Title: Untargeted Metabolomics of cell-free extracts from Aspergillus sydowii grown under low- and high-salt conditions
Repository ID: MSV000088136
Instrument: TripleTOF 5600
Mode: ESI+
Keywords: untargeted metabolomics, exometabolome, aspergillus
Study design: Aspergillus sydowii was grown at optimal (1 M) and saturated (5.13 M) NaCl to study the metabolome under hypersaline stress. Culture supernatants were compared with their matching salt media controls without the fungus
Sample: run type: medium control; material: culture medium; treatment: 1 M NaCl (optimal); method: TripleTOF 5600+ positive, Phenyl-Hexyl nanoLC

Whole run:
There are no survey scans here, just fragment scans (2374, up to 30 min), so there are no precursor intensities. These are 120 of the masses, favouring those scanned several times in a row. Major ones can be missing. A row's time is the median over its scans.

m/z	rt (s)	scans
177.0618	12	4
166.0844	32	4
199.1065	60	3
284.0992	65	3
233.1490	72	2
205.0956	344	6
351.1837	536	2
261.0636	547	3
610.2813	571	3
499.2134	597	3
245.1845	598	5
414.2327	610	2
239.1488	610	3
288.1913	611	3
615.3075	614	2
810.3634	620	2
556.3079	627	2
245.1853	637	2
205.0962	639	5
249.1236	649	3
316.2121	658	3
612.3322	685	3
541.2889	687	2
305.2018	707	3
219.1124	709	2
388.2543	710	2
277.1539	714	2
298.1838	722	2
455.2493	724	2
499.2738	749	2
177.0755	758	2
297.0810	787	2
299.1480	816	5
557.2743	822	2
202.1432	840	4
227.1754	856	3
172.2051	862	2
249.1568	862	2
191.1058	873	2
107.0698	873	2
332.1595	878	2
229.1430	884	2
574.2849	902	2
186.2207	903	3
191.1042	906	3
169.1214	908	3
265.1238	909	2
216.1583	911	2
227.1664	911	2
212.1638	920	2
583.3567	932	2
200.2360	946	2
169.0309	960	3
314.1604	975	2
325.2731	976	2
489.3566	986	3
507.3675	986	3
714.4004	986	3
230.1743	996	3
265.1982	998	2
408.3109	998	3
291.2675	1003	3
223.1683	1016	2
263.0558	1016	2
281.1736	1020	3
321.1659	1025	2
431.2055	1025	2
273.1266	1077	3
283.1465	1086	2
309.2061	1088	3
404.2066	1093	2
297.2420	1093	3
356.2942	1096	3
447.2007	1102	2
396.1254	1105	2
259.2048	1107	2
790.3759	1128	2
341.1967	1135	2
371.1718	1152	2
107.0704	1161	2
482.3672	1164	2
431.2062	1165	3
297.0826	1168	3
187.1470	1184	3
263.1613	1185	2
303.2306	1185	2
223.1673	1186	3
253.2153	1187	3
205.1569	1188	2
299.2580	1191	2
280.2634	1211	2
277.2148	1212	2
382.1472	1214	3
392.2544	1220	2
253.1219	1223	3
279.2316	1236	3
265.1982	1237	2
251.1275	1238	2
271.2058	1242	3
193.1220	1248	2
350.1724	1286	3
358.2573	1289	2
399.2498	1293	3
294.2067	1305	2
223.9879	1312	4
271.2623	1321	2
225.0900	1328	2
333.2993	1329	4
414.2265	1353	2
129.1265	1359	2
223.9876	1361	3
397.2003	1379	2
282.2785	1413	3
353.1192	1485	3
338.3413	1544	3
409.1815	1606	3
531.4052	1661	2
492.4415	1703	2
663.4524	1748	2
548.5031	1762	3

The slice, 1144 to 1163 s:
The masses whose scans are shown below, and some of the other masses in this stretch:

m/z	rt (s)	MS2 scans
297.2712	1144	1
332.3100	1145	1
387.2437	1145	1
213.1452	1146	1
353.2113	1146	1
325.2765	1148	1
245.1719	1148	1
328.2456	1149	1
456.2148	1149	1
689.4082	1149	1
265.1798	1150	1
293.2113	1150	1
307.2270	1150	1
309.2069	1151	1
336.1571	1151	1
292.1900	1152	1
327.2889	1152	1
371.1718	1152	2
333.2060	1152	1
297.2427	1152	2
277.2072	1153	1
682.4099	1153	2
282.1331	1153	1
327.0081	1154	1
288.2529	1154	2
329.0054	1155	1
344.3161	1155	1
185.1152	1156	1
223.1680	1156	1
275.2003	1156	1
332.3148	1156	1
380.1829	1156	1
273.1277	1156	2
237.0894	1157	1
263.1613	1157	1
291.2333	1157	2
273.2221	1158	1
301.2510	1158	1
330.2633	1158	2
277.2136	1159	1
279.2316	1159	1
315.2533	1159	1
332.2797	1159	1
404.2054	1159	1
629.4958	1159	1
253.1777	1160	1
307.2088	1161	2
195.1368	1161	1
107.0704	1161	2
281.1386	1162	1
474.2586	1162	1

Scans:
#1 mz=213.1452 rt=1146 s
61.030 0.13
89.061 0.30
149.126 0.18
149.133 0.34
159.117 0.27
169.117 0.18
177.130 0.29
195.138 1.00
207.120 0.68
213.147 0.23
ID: Low-mass fragments fit 89.061 C4H9O2+, 61.030 C2H5O2+.

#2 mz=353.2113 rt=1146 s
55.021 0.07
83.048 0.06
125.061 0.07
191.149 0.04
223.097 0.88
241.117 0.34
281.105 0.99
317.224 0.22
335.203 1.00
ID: Precursor loses H2O to 335.203. Low-mass fragments fit 125.061 C7H9O2+.

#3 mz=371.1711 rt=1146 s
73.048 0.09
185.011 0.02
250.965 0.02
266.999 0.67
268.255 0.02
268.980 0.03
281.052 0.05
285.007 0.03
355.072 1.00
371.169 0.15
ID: Reads as siloxane background ion.

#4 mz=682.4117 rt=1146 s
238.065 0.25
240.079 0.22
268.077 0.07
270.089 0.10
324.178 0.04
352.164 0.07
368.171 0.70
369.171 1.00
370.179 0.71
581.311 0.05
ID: Formula candidates: C36H60NO11+ 0.10; C34H61NNaO11+ 0.08.

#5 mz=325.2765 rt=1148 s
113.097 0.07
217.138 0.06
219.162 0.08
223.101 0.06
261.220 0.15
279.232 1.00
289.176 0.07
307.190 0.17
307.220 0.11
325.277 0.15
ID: Best ion formula, uncertain: C20H37O3+. This scan alone may not settle the call.

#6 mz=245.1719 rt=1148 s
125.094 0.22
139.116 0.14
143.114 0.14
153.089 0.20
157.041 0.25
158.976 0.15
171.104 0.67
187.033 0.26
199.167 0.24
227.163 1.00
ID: Precursor loses H2O to 227.163, CH2O2 to 199.167.

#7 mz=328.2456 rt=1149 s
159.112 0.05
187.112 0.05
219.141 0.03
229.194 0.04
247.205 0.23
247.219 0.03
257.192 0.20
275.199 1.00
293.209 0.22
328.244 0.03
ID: Assigned product ions: 275.199 C18H27O2+, 247.205 C17H27O+. C18H34NO4+; most likely C18H30O4 as [M+NH4]+. No structure assigned.

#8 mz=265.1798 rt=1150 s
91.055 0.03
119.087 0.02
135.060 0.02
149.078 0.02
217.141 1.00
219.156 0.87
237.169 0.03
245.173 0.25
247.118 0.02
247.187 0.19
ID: Best ion formula, uncertain: C14H26NaO3+. Another ion of the same compound would help confirm this. Much of the strong signal is not assigned to this ion.

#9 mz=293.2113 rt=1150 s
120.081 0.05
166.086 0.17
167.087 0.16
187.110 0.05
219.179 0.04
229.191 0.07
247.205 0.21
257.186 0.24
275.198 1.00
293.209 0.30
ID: Precursor loses CH2O2 to 247.205. Assigned ions: 275.198 C18H27O2+, 247.205 C17H27O+. C18H29O3+; most likely C18H28O3 as [M+H]+. No structure assigned.

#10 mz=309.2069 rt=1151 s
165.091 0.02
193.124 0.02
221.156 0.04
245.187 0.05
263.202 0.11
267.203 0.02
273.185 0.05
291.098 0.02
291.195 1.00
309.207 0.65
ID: Fragment formulas: 291.195 C18H27O3+, 273.185 C18H25O2+, 263.202 C17H27O2+. Best ion formula, uncertain: C18H29O4+.

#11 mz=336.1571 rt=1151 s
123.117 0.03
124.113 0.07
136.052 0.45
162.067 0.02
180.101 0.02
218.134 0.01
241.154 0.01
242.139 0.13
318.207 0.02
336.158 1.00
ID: Low-mass fragments fit 124.113 C8H14N+. Formula candidates: C14H27NO6P+ 0.47.

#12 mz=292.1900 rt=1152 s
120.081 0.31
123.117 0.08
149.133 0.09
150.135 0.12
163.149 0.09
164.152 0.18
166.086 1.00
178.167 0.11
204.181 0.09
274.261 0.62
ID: Tentatively Phe-C8:0, CCCCCCCC(=O)NC(Cc1ccccc1)C(=O)O or a related isomer (C17H25NO3, [M+H]+). Likely class: Carboxylic acids and derivatives.
Candidates for C17H25NO3 [M+H]+, with the chance of each: Phe-C8:0, CCCCCCCC(=O)NC(Cc1ccccc1)C(=O)O (0.31); CCC(C)CCCC(=O)NC(Cc1ccccc1)C(=O)O (in silico) (0.03); CC(C)CCCCC(=O)NC(Cc1ccccc1)C(=O)O (in silico) (0.03); something else (0.63)

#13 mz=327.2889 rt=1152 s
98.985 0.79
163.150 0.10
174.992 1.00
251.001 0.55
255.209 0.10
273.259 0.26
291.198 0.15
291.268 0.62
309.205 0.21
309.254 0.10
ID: Precursor loses 2 H2O to 291.268, 3 H2O to 273.259. The ion is C20H39O3+. Another ion of the same compound would help confirm this. Much of the strong signal is not assigned to this ion.

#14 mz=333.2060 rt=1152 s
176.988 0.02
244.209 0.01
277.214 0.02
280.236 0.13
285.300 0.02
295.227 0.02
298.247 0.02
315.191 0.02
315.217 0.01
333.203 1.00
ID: Best ion formula, uncertain: C18H30NaO4+. Another ion of the same compound would help confirm this.

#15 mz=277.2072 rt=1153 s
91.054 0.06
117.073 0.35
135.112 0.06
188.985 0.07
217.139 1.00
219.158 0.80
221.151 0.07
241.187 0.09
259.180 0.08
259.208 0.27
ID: Best ion formula, uncertain: C18H27O2+. What was isolated is the M+2 isotope of that ion.

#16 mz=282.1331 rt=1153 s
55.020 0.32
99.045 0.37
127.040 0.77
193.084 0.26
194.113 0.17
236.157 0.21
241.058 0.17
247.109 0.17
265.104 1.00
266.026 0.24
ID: Assigned product ions: 265.104 C14H17O5+, 127.040 C6H7O3+, 99.045 C5H7O2+. Best ion formula, uncertain: C14H20NO5+.

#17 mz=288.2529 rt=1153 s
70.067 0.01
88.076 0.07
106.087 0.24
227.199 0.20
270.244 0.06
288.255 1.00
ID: Fragments: 227.199 C14H27O2+, 106.087 C4H12NO2+. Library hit: Lauryl diethanolamide; C16H33NO3; [M+H]+; CCCCCCCCCCCC(=O)N(CCO)CCO. Branching and double-bond position are not determined by this spectrum.

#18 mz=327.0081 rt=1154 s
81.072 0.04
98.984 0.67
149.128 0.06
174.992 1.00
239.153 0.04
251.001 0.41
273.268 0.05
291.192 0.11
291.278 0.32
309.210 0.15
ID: Tentatively Tris(1-chloro-2-propyl)phosphate, CC(CCl)OP(=O)(OC(C)CCl)OC(C)CCl or a related isomer (C9H18Cl3O4P, [M+H]+). This scan alone may not settle the call.
Candidates for C9H18Cl3O4P [M+H]+, with the chance of each: Tris(1-chloro-2-propyl)phosphate, CC(CCl)OP(=O)(OC(C)CCl)OC(C)CCl (0.23); Tris(2-chloropropyl) phosphate, CC(Cl)COP(=O)(OCC(C)Cl)OCC(C)Cl (0.06); bis(1-chloropropan-2-yl) 2-chloropropyl phosphate, CC(Cl)COP(=O)(OC(C)CCl)OC(C)CCl (0.04); something else (0.67)

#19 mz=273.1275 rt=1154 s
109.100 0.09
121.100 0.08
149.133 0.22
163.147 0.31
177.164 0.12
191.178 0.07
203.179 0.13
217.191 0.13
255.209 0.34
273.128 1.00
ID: No confident match or formula.

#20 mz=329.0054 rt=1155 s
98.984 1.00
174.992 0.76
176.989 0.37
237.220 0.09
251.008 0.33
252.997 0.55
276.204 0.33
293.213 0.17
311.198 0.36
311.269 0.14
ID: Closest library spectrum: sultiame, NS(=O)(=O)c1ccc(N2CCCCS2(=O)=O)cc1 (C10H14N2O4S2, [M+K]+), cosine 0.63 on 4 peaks; too weak to name it.

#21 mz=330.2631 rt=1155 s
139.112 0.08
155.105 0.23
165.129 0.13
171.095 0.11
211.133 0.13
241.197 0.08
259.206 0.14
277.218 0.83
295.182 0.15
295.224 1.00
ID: Fragment formulas: 295.224 C18H31O3+, 277.218 C18H29O2+. C18H36NO4+; most likely C18H32O4 as [M+NH4]+. No structure assigned.

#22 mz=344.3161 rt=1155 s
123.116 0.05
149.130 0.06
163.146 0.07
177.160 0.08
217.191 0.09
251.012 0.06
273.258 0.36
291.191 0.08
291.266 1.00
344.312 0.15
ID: Peaks explained: 291.266 C20H35O+, 273.258 C20H33+, 123.116 C9H15+. C20H42NO3+; most likely C20H38O3 as [M+NH4]+. No structure assigned.

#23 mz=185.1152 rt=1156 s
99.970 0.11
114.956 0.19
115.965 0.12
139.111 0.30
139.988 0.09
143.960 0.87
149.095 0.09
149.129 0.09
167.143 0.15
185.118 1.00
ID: Precursor loses 2 H2O to 149.095, CH2O2 to 139.111.

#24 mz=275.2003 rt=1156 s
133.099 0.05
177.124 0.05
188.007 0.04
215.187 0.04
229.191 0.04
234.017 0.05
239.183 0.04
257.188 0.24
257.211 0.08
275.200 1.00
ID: Precursor loses H2O to 257.188. Best ion formula, uncertain: C18H27O2+.

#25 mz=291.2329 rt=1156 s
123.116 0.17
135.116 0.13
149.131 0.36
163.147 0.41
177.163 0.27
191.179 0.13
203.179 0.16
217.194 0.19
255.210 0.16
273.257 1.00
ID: The ion is C19H31O2+. This scan alone may not settle the call.
Candidates for C19H30O2 [M+H]+, with the chance of each: androst-5-en-3beta,17beta-diol, CC12CCC(O)CC1=CCC1C2CCC2(C)C(O)CCC12 (0.21); CC1CC=C(O)C=CCCC2C1CCC1(C)C(O)CCC21 (0.06); CC1C=C2CC(O)CCC2C2CCC3(C)C(O)CCC3C12 (0.05); something else (0.68)

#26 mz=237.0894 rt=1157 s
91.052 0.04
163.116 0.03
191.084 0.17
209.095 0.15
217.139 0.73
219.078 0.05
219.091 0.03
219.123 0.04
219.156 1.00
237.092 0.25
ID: Precursor loses CO to 209.095, CH2O2 to 191.084.

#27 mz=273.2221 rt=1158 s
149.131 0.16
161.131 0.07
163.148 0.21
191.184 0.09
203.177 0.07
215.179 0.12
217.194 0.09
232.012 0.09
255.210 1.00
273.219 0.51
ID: Assigned product ions: 255.210 C19H27+, 163.148 C12H19+, 149.131 C11H17+. The ion is C19H29O+. Likely class: Steroids and steroid derivatives.

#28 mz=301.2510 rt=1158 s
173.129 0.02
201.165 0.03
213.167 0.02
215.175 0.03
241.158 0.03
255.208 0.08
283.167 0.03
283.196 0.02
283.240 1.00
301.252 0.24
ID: Precursor loses H2O to 283.240. Best ion formula, uncertain: C21H33O+.
Candidates, with the chance of each: 3alpha-hydroxy-5alpha-pregnan-20-one, CC(=O)C1CCC2C3CCC4CC(O)CCC4(C)C3CCC12C as [M+H-H2O]+ (0.23); CC12CCC(O)CC1=CCC1C2CCC2(C)C1CCC21CC1 as [M+H]+ (0.09); CC=C1CCC2C3CC=C4CC(O)CCC4(C)C3CC(C)C12 as [M+H]+ (0.08); CC=C1CCC2C3CC=C4CC(O)CCC4(C)C3CCC12C as [M+H]+ (0.07); something else (0.53)

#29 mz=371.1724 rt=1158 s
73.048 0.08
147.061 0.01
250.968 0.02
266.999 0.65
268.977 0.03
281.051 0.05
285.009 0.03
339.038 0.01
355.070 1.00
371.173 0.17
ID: Reads as siloxane background ion.

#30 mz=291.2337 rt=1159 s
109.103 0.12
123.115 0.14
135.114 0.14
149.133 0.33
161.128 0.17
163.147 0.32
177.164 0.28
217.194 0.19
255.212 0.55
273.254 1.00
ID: Precursor loses 2 H2O to 255.212. The ion is C19H31O2+. This scan alone may not settle the call.
Candidates for C19H30O2 [M+H]+, with the chance of each: androst-5-en-3beta,17beta-diol, CC12CCC(O)CC1=CCC1C2CCC2(C)C(O)CCC12 (0.23); CC1CC=C(O)C=CCCC2C1CCC1(C)C(O)CCC21 (0.06); CC1C=C2CC(O)CCC2C2CCC3(C)C(O)CCC3C12 (0.06); something else (0.65)

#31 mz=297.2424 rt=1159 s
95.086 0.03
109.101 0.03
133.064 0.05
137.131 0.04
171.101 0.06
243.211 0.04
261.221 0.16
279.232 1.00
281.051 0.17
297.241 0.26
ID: Fragments: 279.232 C18H31O2+, 261.221 C18H29O+, 171.101 C9H15O3+, 133.064 C9H9O+. The ion is C18H33O3+.

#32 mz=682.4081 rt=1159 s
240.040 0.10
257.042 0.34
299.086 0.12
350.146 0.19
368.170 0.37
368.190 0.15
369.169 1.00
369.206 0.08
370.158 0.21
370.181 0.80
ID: Formula candidates: C36H61NO9P+ 0.20.

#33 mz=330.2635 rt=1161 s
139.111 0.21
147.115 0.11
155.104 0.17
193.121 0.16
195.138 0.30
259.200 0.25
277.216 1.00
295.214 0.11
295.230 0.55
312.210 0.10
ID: Assigned product ions: 295.230 C18H31O3+, 277.216 C18H29O2+, 147.115 C11H15+, 139.111 C9H15O+. C18H36NO4+; most likely C18H32O4 as [M+NH4]+. No structure assigned.

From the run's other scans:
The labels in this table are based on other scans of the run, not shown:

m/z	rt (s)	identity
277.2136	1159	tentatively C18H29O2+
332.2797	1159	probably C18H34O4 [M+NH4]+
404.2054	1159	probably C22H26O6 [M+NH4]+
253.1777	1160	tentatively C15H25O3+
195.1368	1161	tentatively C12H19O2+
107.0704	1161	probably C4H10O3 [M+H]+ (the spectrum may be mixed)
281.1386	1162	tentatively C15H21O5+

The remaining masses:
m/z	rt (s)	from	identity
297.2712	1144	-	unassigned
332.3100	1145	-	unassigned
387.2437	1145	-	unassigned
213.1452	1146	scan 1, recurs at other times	unassigned (perhaps background, or a peak's tail)
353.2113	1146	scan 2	unassigned
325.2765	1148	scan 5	tentatively C20H37O3+
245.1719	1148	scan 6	unassigned
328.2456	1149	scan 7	probably C18H30O4 [M+NH4]+
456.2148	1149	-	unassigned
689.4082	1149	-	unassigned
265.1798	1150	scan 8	tentatively C14H26NaO3+ (the spectrum may be mixed)
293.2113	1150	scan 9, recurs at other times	probably C18H28O3 [M+H]+ (perhaps background, or a peak's tail)
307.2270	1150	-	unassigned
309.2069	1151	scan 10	tentatively C18H29O4+
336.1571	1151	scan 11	unassigned
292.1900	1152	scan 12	tentatively Phe-C8:0 or an isomer, C17H25NO3 [M+H]+
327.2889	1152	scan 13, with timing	probably [M+H]+ of the molecule that gives 344.3161 (C20H38O3)
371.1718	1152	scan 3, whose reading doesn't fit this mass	unassigned
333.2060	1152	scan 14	tentatively C18H30NaO4+
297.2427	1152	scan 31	C18H33O3+
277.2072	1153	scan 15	perhaps an isotope peak of C18H27O2+
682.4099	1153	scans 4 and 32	unassigned
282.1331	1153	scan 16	tentatively C14H20NO5+
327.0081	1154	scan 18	tentatively Tris(1-chloro-2-propyl)phosphate or an isomer, C9H18Cl3O4P [M+H]+, usually a lab contaminant
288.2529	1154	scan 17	putatively Lauryl diethanolamide or an isomer, C16H33NO3 [M+H]+, usually a lab contaminant
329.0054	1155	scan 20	unassigned
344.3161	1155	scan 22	probably C20H38O3 [M+NH4]+
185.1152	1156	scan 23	unassigned
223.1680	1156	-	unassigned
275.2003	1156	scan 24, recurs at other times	tentatively C18H27O2+ (perhaps background, or a peak's tail)
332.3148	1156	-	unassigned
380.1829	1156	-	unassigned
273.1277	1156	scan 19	unassigned
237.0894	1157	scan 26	unassigned
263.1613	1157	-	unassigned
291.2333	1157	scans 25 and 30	probably C19H31O2+
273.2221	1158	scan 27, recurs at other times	C19H29O+ (perhaps background, or a peak's tail)
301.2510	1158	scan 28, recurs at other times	tentatively C21H33O+ (perhaps background, or a peak's tail)
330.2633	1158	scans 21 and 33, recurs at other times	probably C18H32O4 [M+NH4]+ (perhaps background, or a peak's tail)
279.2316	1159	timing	probably [M+H-2H2O]+ of the molecule that gives 332.2797 (C18H34O4)
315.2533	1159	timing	probably [M+H]+ of the molecule that gives 332.2797 (C18H34O4)
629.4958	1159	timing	probably [2M+H]+ of the molecule that gives 332.2797 (C18H34O4)
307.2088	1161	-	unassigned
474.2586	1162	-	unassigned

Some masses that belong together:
- At 1155 s, 2 masses probably come from one molecule, C20H38O3: 344.3161 [M+NH4]+ and 327.2889 [M+H]+.
- At 1159 s, 4 masses probably come from one molecule, C18H34O4: 332.2797 [M+NH4]+, 315.2533 [M+H]+, 279.2316 [M+H-2H2O]+ and 629.4958 [2M+H]+.